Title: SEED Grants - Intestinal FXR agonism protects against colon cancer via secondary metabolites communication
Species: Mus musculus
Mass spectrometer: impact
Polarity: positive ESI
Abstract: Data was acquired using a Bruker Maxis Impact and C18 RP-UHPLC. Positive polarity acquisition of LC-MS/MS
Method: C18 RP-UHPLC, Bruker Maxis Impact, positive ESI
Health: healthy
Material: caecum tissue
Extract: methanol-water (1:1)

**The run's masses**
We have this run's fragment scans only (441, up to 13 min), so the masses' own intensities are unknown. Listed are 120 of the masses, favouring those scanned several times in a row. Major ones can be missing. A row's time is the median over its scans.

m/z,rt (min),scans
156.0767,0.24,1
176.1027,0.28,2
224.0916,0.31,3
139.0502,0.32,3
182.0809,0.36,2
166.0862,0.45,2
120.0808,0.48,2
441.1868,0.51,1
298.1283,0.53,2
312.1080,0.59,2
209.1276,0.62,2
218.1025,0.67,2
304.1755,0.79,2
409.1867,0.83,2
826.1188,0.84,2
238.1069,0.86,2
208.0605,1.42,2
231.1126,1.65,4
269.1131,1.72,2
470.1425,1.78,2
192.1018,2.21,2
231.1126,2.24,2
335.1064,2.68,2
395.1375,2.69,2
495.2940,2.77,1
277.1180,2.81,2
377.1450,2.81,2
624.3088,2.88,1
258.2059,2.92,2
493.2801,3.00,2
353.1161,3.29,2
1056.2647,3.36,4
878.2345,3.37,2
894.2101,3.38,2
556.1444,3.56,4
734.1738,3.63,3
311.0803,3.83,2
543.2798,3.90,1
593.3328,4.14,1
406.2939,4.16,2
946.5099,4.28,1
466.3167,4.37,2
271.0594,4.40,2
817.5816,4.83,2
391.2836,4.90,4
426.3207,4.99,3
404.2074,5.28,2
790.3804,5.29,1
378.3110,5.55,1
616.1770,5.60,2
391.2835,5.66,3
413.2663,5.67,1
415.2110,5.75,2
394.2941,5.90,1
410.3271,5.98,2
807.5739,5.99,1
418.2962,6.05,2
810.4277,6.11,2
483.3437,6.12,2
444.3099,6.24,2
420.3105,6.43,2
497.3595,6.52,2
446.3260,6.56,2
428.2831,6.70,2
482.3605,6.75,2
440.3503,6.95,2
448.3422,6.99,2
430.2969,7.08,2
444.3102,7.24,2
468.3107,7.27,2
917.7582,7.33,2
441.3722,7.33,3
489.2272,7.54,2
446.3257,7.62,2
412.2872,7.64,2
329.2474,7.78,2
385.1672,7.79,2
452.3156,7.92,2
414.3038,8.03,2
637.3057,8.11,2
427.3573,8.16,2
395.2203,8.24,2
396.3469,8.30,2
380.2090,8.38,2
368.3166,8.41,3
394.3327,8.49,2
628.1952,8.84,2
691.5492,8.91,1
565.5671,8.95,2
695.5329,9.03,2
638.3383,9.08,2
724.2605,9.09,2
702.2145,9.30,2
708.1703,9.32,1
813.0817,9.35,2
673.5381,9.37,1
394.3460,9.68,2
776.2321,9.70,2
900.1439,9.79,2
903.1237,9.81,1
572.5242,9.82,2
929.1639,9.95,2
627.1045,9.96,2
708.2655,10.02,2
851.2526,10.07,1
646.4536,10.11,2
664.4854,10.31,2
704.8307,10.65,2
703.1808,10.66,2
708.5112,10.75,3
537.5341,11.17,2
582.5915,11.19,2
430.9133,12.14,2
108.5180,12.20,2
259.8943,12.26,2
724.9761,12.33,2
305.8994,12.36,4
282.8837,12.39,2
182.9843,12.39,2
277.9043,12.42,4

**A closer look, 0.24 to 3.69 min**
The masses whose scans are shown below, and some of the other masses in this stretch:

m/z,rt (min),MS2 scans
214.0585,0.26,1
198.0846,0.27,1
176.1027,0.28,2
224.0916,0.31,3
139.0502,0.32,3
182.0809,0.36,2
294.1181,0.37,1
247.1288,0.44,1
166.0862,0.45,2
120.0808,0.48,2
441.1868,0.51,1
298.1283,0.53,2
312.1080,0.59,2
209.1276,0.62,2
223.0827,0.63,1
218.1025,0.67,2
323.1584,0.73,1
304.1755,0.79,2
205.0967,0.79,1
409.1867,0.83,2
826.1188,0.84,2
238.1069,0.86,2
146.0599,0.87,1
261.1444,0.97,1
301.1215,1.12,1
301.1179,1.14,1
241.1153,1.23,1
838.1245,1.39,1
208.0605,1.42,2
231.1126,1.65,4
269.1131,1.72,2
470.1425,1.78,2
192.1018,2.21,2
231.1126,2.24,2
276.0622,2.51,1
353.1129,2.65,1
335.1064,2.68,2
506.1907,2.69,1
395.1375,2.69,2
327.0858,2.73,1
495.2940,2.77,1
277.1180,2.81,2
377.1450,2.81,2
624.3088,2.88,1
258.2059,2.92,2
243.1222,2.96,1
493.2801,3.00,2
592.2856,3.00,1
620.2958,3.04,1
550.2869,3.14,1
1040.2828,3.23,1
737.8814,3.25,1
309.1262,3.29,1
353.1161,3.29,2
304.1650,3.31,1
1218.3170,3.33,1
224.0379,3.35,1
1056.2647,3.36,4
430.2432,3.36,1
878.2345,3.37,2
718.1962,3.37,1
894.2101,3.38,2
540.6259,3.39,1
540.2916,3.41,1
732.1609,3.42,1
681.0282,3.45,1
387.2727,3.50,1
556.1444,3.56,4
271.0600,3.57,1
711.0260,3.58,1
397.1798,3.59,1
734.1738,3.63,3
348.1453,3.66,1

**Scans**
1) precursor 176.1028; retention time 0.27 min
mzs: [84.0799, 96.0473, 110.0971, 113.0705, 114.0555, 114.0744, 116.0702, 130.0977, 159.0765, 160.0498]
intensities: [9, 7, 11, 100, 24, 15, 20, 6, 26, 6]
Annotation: [M+H]+ of C6H13N3O3, probably Citrulline, NC(=O)NCCCC(N)C(=O)O. Likely class: Carboxylic acids and derivatives.
Assigned peaks:
159.0765 C6H11N2O3+ (NH3 lost)
130.0977 C5H12N3O+ (CH2O2 lost)
116.0702 C5H10NO2+ (piece *CCCC(N)C(=O)O)
114.0555 C5H8NO2+ (CH6N2O lost)
113.0705 C5H9N2O+ (CH5NO2 lost)
84.0799 C5H10N+ (CH4N2O3 lost)
Chance of each structure for C6H13N3O3 [M+H]+:
Citrulline, NC(=O)NCCCC(N)C(=O)O, p=78%
none of these, p=22%

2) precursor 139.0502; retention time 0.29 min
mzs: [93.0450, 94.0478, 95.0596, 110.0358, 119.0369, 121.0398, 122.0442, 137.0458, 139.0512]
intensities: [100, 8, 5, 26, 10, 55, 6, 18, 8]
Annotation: [M+H]+ of C6H6N2O2, probably Urocanic acid, O=C(O)C=Cc1cnc[nH]1.
Assigned peaks:
121.0398 C6H5N2O+ (H2O lost)
95.0596 C5H7N2+ (CO2 lost)
93.0450 C5H5N2+ (CH2O2 lost)
Chance of each structure for C6H6N2O2 [M+H]+:
Urocanic acid, O=C(O)C=Cc1cnc[nH]1, p=83%
2-(1H-pyrimidin-6-ylidene)acetic acid, O=C(O)C=C1C=CN=CN1, p=6%
none of these, p=11%

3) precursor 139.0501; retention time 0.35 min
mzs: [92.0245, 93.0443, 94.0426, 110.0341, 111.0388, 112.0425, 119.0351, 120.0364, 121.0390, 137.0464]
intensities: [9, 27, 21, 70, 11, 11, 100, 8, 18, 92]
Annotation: Likely formula C6H6N2O2 ([M+H]+, ion C6H7N2O2+). Much of the strong signal is not assigned to this ion.

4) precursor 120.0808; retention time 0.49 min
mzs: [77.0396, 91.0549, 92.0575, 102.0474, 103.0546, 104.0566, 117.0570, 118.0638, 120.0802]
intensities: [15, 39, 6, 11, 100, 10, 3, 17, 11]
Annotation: Composition C8H10N+; not identified further. A better scan would help confirm this.
Assigned peaks:
120.0802 C8H10N+ (precursor)
103.0546 C8H7+ (NH3 lost)
91.0549 C7H7+ (CH3N lost)

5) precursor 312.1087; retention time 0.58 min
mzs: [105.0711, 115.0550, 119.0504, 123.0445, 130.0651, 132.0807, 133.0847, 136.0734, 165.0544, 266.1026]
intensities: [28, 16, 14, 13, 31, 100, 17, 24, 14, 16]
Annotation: Ion formula probably C14H18NO7+. A better scan would help confirm this.
Assigned peaks:
266.1026 C13H16NO5+ (CH2O2 lost)
165.0544 C9H9O3+ (C5H9NO4 lost)
132.0807 C9H10N+ (C5H8O7 lost)
130.0651 C9H8N+ (C5H10O7 lost)
123.0445 C7H7O2+ (C7H11NO5 lost)
115.0550 C9H7+ (C5H11NO7 lost)

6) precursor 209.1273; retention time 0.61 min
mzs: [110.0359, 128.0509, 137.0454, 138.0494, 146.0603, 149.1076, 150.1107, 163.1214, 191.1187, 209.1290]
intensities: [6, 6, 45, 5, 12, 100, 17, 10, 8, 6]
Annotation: Ion formula probably C11H17N2O2+.
Assigned peaks:
209.1290 C11H17N2O2+ (precursor)
191.1187 C11H15N2O+ (H2O lost)
149.1076 C9H13N2+ (C2H4O2 lost)
146.0603 C9H8NO+

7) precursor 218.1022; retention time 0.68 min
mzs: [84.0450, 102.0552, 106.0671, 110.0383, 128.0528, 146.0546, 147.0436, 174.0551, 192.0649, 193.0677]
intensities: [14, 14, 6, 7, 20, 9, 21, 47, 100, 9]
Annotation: Ion formula probably C9H16NO5+. The call may need more than this one scan. Much of the strong signal is not assigned to this ion.

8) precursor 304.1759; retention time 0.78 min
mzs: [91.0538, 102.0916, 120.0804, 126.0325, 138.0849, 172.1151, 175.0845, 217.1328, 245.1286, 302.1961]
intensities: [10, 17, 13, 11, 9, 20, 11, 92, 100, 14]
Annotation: [M+H]+ of C15H21N5O2; probably N=C(N)NCCCC1NC(=O)C(Cc2ccccc2)NC1=O or a near isomer.
Assigned peaks:
245.1286 C14H17N2O2+ (CH5N3 lost)
217.1328 C13H17N2O+ (C2H5N3O lost)
175.0845 C8H9N5+•
120.0804 C8H10N+ (C7H12N4O2 lost)
102.0916 C5H12NO+
91.0538 C7H7+

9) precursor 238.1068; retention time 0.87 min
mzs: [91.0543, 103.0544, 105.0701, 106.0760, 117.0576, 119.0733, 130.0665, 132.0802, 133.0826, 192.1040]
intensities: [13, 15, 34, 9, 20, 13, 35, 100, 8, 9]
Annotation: [M+H]+ of C12H15NO4; a weak lead is 2-[(2-methoxyacetyl)amino]-3-phenylpropanoic acid, COCC(=O)NC(Cc1ccccc1)C(=O)O or something close to it.
Assigned peaks:
132.0802 C9H10N+ (C3H6O4 lost)
119.0733 C8H9N+•
117.0576 C8H7N+•
105.0701 C8H9+ (C4H7NO4 lost)
103.0544 C8H7+ (C4H9NO4 lost)
91.0543 C7H7+ (C5H9NO4 lost)
Chance of each structure for C12H15NO4 [M+H]+:
2-[(2-methoxyacetyl)amino]-3-phenylpropanoic acid, COCC(=O)NC(Cc1ccccc1)C(=O)O, p=34%
N-lactoyl-phenylalanine, CC(O)C(=O)NC(Cc1ccccc1)C(=O)O, p=5%
none of these, p=61%

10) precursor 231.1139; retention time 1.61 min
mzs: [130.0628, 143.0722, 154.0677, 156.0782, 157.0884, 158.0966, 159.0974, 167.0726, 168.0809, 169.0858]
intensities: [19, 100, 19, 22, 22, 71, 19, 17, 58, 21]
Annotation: [M+H]+ of C13H14N2O2; probably Tetrahydroharman-3-carboxylic acid, CC1NC(C(=O)O)Cc2c1[nH]c1ccccc21 or a near isomer. Likely class: Harmala alkaloids.
Assigned peaks:
168.0809 C12H10N+ (CH5NO2 lost)
167.0726 C12H9N+•
158.0966 C11H12N+ (C2H3NO2 lost)
157.0884 C11H11N+•
143.0722 C10H9N+•
Chance of each structure for C13H14N2O2 [M+H]+:
Tetrahydroharman-3-carboxylic acid, CC1NC(C(=O)O)Cc2c1[nH]c1ccccc21, p=49%
none of these, p=51%

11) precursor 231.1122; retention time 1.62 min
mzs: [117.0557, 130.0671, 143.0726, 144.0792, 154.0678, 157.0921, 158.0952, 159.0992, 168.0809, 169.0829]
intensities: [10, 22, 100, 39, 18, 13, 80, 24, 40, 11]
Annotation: Composition C13H15N2O2+; not identified further. A better scan would help confirm this.

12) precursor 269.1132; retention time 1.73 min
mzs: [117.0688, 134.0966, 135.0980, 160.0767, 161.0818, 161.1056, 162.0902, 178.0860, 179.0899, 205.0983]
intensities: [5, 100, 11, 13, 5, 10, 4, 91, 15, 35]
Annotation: Composition C12H17N2O5+; not identified further. A better scan would help confirm this.
Assigned peaks:
178.0860 C10H12NO2+ (C2H5NO3 lost)
134.0966 C9H12N+ (C3H5NO5 lost)

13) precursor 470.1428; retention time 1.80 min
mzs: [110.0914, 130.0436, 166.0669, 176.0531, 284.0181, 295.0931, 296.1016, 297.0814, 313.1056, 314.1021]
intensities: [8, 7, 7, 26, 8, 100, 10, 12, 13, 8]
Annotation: Ion formula probably C20H20N7O7+.
Chance of each structure for C20H19N7O7 [M+H]+:
N=c1nc(O)c2nc(CN(C=O)c3ccc(C(=O)NC(CCC(=O)O)C(=O)O)cc3)cnc2[nH]1, p=16%
Nc1nc2ncc(CNc3ccc(C(=O)NC(CCC(=O)OC=O)C(=O)O)cc3)nc2c(=O)[nH]1, p=4%
none of these, p=80%

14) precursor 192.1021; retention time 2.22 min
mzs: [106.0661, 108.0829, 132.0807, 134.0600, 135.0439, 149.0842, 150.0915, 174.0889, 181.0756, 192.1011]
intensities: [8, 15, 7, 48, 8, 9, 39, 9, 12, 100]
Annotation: Composition C11H14NO2+; not identified further. A better scan would help confirm this.
Assigned peaks:
192.1011 C11H14NO2+ (precursor)
150.0915 C9H12NO+ (C2H2O lost)
149.0842 C9H11NO+•
135.0439 C8H7O2+ (C3H7N lost)
134.0600 C8H8NO+ (C3H6O lost)
132.0807 C9H10N+ (C2H4O2 lost)

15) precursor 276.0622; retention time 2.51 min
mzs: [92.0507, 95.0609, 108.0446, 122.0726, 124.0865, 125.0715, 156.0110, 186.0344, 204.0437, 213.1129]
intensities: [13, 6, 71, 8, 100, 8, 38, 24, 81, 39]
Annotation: Ion formula probably C12H10N3O5+. A better scan would help confirm this.

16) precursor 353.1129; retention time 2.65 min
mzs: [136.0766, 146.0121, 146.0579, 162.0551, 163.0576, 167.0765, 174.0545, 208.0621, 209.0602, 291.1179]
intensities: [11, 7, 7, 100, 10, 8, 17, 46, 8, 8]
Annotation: Likely formula C19H16N2O5 ([M+H]+, ion C19H17N2O5+).
Assigned peaks:
209.0602 C14H9O2+ (C5H8N2O3 lost)
208.0621 C13H8N2O+•
174.0545 C10H8NO2+ (C9H9NO3 lost)
162.0551 C9H8NO2+ (C10H9NO3 lost)
136.0766 C8H10NO+

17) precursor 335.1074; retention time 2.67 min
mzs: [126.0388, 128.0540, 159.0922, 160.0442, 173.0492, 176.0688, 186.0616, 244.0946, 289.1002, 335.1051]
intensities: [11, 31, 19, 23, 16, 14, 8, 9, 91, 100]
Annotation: [M+H]+ of C16H18N2O4S; a weak lead is Penicillin G, CC1(C)SC2C(NC(=O)Cc3ccccc3)C(=O)N2C1C(=O)O or something close to it. A better scan would help confirm this.
Assigned peaks:
335.1051 C16H19N2O4S+ (precursor)
289.1002 C15H17N2O2S+ (CH2O2 lost)
159.0922 C10H11N2+ (C6H8O4S lost)

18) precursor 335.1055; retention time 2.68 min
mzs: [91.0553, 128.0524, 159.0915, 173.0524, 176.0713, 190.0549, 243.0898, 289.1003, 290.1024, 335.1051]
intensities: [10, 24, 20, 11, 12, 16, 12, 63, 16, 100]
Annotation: [M+H]+ of C16H18N2O4S; probably Penicillin G, CC1(C)SC2C(NC(=O)Cc3ccccc3)C(=O)N2C1C(=O)O or a near isomer. Likely class: Peptidomimetics.
Assigned peaks:
335.1051 C16H19N2O4S+ (precursor)
289.1003 C15H17N2O2S+ (CH2O2 lost)
243.0898 C14H13NO3+•
176.0713 C10H10NO2+ (C6H9NO2S lost)
159.0915 C10H11N2+ (C6H8O4S lost)
128.0524 C6H10NS+

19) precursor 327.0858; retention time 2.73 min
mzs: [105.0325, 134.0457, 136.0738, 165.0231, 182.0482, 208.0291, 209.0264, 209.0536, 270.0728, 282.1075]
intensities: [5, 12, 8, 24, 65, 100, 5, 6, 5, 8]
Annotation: Likely formula C11H14N6O4S ([M+H]+, ion C11H15N6O4S+).
Assigned peaks:
208.0291 C7H6N5OS+ (C4H9NO3 lost)
182.0482 C5H12NO4S+ (C6H3N5 lost)
165.0231 C6H5N4S+ (C5H10N2O4 lost)
Chance of each structure for C11H14N6O4S [M+H]+:
CSc1nc(NC(=O)NC(C(=O)O)C(C)O)c2[nH]cnc2n1, p=44%
none of these, p=56%

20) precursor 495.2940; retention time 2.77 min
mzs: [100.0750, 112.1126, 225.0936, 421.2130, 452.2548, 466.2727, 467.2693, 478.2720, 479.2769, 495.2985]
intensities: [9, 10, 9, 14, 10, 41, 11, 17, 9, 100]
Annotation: Ion formula probably C28H39N4O4+. A better scan would help confirm this.

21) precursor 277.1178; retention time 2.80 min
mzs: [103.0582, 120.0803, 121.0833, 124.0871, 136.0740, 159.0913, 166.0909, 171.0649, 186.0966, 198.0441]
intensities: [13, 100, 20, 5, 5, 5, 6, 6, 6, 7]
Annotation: Likely formula C14H16N2O4 ([M+H]+, ion C14H17N2O4+).
Assigned peaks:
171.0649 C8H11O4+ (C6H6N2 lost)
159.0913 C10H11N2+ (C4H6O4 lost)
120.0803 C8H10N+ (C6H7NO4 lost)

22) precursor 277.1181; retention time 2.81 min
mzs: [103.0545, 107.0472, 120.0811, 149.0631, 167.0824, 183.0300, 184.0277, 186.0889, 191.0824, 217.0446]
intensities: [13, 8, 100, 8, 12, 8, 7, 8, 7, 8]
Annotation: Composition C14H17N2O4+; not identified further.
Assigned peaks:
191.0824 C10H11N2O2+ (C4H6O2 lost)
167.0824 C8H11N2O2+ (C6H6O2 lost)
120.0811 C8H10N+ (C6H7NO4 lost)
103.0545 C8H7+ (C6H10N2O4 lost)
Chance of each structure for C14H18N2O5 [M+H-H2O]+:
Glutamylphenylalanine, NC(CCC(=O)NC(Cc1ccccc1)C(=O)O)C(=O)O, p=28%
none of these, p=72%

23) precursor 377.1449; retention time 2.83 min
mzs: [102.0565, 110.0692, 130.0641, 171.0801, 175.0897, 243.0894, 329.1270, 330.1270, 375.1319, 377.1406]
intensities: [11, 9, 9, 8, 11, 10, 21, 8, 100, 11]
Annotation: Composition C17H21N4O6+; not identified further. A better scan would help confirm this.

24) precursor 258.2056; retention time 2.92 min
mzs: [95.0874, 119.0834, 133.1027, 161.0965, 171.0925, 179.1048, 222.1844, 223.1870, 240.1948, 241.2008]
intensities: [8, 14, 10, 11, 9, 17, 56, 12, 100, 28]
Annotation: Likely formula C14H27NO3 ([M+H]+, ion C14H28NO3+).
Assigned peaks:
240.1948 C14H26NO2+ (H2O lost)
222.1844 C14H24NO+ (2 H2O lost)

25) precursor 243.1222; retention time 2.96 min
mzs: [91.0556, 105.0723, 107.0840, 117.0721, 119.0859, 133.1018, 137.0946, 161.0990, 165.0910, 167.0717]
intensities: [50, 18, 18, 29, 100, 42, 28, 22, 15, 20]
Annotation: Composition C12H19O5+; not identified further. Another ion of the same compound would help confirm this.

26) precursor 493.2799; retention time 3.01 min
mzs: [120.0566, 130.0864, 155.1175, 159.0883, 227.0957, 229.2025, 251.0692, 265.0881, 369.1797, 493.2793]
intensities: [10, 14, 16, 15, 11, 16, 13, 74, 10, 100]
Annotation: Likely formula C28H36N4O4 ([M+H]+, ion C28H37N4O4+). A better scan would help confirm this.
Assigned peaks:
493.2793 C28H37N4O4+ (precursor)
369.1797 C21H25N2O4+ (C7H12N2 lost)
265.0881 C20H11N+•
229.2025 C11H25N4O+
159.0883 C5H11N4O2+
155.1175 C8H15N2O+
130.0864 C6H12NO2+
120.0566 C8H8O+•
Chance of each structure for C28H36N4O4 [M+H]+:
O=C1C2c3cc(ccc3OC2c2ccc(O)cc2)C2CC(O)=NCCCN1CCCCNCCCN2, p=28%
O=C1CC2NCCCNCCCCN(CCCN1)C(=O)C=Cc1ccc(O)c(c1)Oc1ccc2cc1, p=10%
O=C1CC2NCCCNCCCCN(CCCN1)C(=O)C1c3c(cccc32)OC1c1ccc(O)cc1, p=9%
O=C1CC2NCCCCNCCCN(CCCN1)C(=O)C1c3cc2ccc3OC1c1ccc(O)cc1, p=5%
none of these, p=48%

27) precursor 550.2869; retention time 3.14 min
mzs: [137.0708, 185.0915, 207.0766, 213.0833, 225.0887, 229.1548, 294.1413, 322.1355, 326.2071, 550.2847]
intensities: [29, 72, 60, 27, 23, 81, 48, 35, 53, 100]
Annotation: Likely formula C26H39N5O8 ([M+H]+, ion C26H40N5O8+).
Assigned peaks:
550.2847 C26H40N5O8+ (precursor)
326.2071 C16H28N3O4+
322.1355 C10H20N5O7+
294.1413 C9H20N5O6+
229.1548 C11H21N2O3+
225.0887 C13H11N3O+•
213.0833 C4H13N4O6+
207.0766 C10H11N2O3+
185.0915 C8H13N2O3+
137.0708 C7H9N2O+

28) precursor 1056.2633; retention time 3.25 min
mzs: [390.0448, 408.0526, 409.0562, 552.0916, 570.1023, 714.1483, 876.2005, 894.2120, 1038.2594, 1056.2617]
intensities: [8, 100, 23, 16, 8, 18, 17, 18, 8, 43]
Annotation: Neutral losses: C6H10O5 to 894.2120, C6H12O6 to 876.2005.

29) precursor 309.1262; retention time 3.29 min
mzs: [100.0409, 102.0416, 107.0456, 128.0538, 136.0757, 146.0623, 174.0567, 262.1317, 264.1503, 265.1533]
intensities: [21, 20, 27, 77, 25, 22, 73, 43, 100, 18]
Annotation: Ion formula probably C15H21N2O3S+.

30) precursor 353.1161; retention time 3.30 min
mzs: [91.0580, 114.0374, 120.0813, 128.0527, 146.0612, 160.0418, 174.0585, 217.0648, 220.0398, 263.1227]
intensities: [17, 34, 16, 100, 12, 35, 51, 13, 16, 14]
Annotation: Likely formula C16H20N2O5S ([M+H]+, ion C16H21N2O5S+). A better scan would help confirm this.
Assigned peaks:
217.0648 C8H13N2O3S+ (C8H8O2 lost)
174.0585 C7H12NO2S+ (C9H9NO3 lost)
160.0418 C6H10NO2S+ (C10H11NO3 lost)
128.0527 C6H10NS+
120.0813 C8H10N+
114.0374 C5H8NS+
91.0580 C4H11S+
Chance of each structure for C16H20N2O5S [M+H]+:
Benzylpenicilloic acid, CC1(C)SC(C(NC(=O)Cc2ccccc2)C(=O)O)NC1C(=O)O, p=33%
CC1(C)C(C(=O)O)N2C(=O)C(NC(=O)Cc3ccccc3)C2[SH]1O, p=6%
none of these, p=61%

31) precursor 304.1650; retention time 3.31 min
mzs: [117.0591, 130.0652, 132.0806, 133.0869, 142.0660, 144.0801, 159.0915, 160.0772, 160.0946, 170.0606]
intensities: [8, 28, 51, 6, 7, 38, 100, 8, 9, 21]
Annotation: [M+H]+ of C16H21N3O3; a weak lead is tryptophylvaline, CC(C)C(NC(=O)C(N)Cc1c[nH]c2ccccc12)C(=O)O or something close to it.
Assigned peaks:
170.0606 C11H8NO+ (C5H14N2O2 lost)
159.0915 C10H11N2+ (C6H11NO3 lost)
144.0801 C10H10N+ (C6H12N2O3 lost)
142.0660 C10H8N+ (C6H14N2O3 lost)
132.0806 C9H10N+ (C7H12N2O3 lost)
130.0652 C9H8N+ (C7H14N2O3 lost)
Chance of each structure for C16H21N3O3 [M+H]+:
tryptophylvaline, CC(C)C(NC(=O)C(N)Cc1c[nH]c2ccccc12)C(=O)O, p=41%
none of these, p=59%

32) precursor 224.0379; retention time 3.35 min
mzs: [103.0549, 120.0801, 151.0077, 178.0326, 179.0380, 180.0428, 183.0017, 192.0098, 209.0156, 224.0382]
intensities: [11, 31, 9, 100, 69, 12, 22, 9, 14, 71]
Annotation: Likely formula C10H9NO3S ([M+H]+, ion C10H10NO3S+). A better scan would help confirm this.
Assigned peaks:
224.0382 C10H10NO3S+ (precursor)
178.0326 C9H8NOS+ (CH2O2 lost)
120.0801 C8H10N+ (C2O3S lost)
103.0549 C8H7+ (C2H3NO3S lost)

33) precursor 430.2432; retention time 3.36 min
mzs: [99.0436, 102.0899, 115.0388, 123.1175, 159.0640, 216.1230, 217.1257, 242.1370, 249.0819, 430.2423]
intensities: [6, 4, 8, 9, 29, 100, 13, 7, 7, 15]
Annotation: Ion formula probably C21H36NO8+. A better scan would help confirm this.
Assigned peaks:
430.2423 C21H36NO8+ (precursor)
216.1230 C10H18NO4+
123.1175 C9H15+
115.0388 C5H7O3+
99.0436 C5H7O2+

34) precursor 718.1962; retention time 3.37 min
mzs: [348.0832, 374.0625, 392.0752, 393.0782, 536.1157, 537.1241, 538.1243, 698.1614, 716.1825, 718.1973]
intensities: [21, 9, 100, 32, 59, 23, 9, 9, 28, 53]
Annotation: Ranked ion formulas (unconfirmed): C33H36NO17+ 0.66; C31H37NNaO17+ 0.20. Assuming C33H36NO17+: fragment formulas: 537.1241 C24H25O14+, 392.0752 C21H14NO7+.

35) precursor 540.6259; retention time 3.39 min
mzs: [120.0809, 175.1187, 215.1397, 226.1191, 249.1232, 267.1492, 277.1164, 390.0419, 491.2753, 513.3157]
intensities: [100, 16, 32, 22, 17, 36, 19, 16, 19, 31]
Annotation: Small ions: 120.0809 C8H10N+.

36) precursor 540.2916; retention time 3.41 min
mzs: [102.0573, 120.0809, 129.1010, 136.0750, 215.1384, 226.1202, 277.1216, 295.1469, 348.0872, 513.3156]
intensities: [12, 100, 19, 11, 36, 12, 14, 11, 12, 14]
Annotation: Small ions: 120.0809 C8H10N+.

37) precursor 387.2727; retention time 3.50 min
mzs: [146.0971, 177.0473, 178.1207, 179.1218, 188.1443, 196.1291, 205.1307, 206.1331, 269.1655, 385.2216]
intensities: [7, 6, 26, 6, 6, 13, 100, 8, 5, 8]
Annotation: Composition C20H36N4NaO2+; not identified further. A better scan would help confirm this.
Assigned peaks:
205.1307 C10H18N2NaO+ (C10H18N2O lost)
188.1443 C13H18N+ (C7H18N3NaO2 lost)
178.1207 C9H17NNaO+
146.0971 C10H12N+

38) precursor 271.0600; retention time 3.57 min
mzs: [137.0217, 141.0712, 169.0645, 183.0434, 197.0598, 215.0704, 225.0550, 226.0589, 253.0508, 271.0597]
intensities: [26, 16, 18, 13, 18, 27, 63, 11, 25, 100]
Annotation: Composition C15H11O5+; not identified further.
Assigned peaks:
271.0597 C15H11O5+ (precursor)
253.0508 C15H9O4+ (H2O lost)
225.0550 C14H9O3+ (CH2O2 lost)
215.0704 C13H11O3+ (C2O2 lost)
197.0598 C13H9O2+ (C2H2O3 lost)
183.0434 C12H7O2+ (C3H4O3 lost)
169.0645 C12H9O+ (C3H2O4 lost)

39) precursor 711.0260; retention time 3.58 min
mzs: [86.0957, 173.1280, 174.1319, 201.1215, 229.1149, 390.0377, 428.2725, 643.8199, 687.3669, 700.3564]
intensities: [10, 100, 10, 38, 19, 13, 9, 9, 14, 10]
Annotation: Small ions: 86.0957 C5H12N+.

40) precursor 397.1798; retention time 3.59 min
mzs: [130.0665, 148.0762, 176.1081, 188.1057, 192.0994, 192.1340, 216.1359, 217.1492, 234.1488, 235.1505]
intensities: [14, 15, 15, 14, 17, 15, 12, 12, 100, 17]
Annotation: Ion formula probably C19H29N2O5S+. A better scan would help confirm this.
Assigned peaks:
234.1488 C14H20NO2+ (C5H9NO3S lost)
148.0762 C9H10NO+

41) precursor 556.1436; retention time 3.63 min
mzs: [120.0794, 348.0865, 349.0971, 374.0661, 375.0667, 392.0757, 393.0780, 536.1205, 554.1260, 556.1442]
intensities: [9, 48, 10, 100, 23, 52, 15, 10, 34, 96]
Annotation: Ranked ion formulas (unconfirmed): C19H30N3O14S+ 0.19.

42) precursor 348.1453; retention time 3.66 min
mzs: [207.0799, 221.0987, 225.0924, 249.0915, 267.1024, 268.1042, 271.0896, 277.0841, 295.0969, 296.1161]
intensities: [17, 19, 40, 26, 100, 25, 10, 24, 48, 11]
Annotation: Ion formula probably C18H22NO6+. A better scan would help confirm this.
Assigned peaks:
295.0969 C18H15O4+ (2 H2O + NH3 lost)
267.1024 C17H15O3+
249.0915 C17H13O2+
207.0799 C15H11O+

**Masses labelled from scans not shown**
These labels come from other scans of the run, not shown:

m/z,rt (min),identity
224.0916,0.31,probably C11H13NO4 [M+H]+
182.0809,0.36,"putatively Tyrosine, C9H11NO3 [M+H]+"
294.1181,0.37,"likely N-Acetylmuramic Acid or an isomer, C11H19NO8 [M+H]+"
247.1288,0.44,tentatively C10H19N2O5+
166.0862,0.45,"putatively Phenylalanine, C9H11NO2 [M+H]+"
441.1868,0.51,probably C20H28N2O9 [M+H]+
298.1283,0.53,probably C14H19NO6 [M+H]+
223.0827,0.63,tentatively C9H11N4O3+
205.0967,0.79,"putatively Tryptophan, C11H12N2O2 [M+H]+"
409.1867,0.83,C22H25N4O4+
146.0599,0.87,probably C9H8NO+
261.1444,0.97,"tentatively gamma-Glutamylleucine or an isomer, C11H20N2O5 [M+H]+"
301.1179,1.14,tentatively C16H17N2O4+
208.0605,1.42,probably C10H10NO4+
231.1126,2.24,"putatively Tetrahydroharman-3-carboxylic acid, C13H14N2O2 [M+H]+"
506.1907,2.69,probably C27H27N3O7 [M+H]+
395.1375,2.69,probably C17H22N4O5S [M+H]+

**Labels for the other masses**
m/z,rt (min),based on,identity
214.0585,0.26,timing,probably [M+K]+ of the molecule that gives 176.1027 (likely Citrulline)
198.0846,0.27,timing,probably [M+Na]+ of the molecule that gives 176.1027 (likely Citrulline)
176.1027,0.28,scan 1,"likely Citrulline, C6H13N3O3 [M+H]+"
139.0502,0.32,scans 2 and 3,"likely Urocanic acid, C6H6N2O2 [M+H]+"
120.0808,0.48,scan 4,probably C8H10N+
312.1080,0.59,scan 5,tentatively C14H18NO7+
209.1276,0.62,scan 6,tentatively C11H17N2O2+
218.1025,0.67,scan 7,tentatively C9H16NO5+ (the spectrum may be mixed)
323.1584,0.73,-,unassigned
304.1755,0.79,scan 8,"likely N=C(N)NCCCC1NC(=O)C(Cc2ccccc2)NC1=O or an isomer, C15H21N5O2 [M+H]+"
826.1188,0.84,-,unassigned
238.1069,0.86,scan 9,"tentatively 2-[(2-methoxyacetyl)amino]-3-phenylpropanoic acid or an isomer, C12H15NO4 [M+H]+"
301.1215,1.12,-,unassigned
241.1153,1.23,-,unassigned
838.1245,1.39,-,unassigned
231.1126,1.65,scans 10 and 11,"likely Tetrahydroharman-3-carboxylic acid or an isomer, C13H14N2O2 [M+H]+"
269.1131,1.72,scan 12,probably C12H17N2O5+
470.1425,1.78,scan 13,tentatively C20H20N7O7+
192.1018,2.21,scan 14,probably C11H14NO2+
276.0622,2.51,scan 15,tentatively C12H10N3O5+
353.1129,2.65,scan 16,probably C19H16N2O5 [M+H]+
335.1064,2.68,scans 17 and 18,"likely Penicillin G or an isomer, C16H18N2O4S [M+H]+"
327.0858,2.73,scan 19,probably C11H14N6O4S [M+H]+
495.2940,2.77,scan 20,tentatively C28H39N4O4+
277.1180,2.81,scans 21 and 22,probably C14H16N2O4 [M+H]+
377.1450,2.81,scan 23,probably C17H21N4O6+
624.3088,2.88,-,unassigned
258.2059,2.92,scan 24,probably C14H27NO3 [M+H]+
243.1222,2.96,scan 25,probably C12H19O5+
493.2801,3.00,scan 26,probably C28H36N4O4 [M+H]+
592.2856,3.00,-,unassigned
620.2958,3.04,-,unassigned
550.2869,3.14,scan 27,probably C26H39N5O8 [M+H]+
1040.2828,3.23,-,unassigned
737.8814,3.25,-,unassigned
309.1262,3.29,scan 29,tentatively C15H21N2O3S+
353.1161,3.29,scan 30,probably C16H20N2O5S [M+H]+
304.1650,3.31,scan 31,"tentatively tryptophylvaline or an isomer, C16H21N3O3 [M+H]+"
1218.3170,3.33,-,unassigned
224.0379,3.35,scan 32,probably C10H9NO3S [M+H]+
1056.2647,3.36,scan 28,unassigned
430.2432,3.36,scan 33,tentatively C21H36NO8+
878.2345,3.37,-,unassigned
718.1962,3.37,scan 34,unassigned
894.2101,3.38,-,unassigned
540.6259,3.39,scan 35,unassigned
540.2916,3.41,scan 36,unassigned
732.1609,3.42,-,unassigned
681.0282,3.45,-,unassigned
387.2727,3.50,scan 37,probably C20H36N4NaO2+
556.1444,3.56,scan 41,unassigned
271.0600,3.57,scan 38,C15H11O5+
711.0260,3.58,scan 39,unassigned
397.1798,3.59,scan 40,tentatively C19H29N2O5S+
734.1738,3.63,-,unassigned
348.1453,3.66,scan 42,tentatively C18H22NO6+

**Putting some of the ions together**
- At 0.28 min, 3 masses probably come from one molecule, likely Citrulline (C6H13N3O3): 176.1027 [M+H]+, 198.0846 [M+Na]+ and 214.0585 [M+K]+.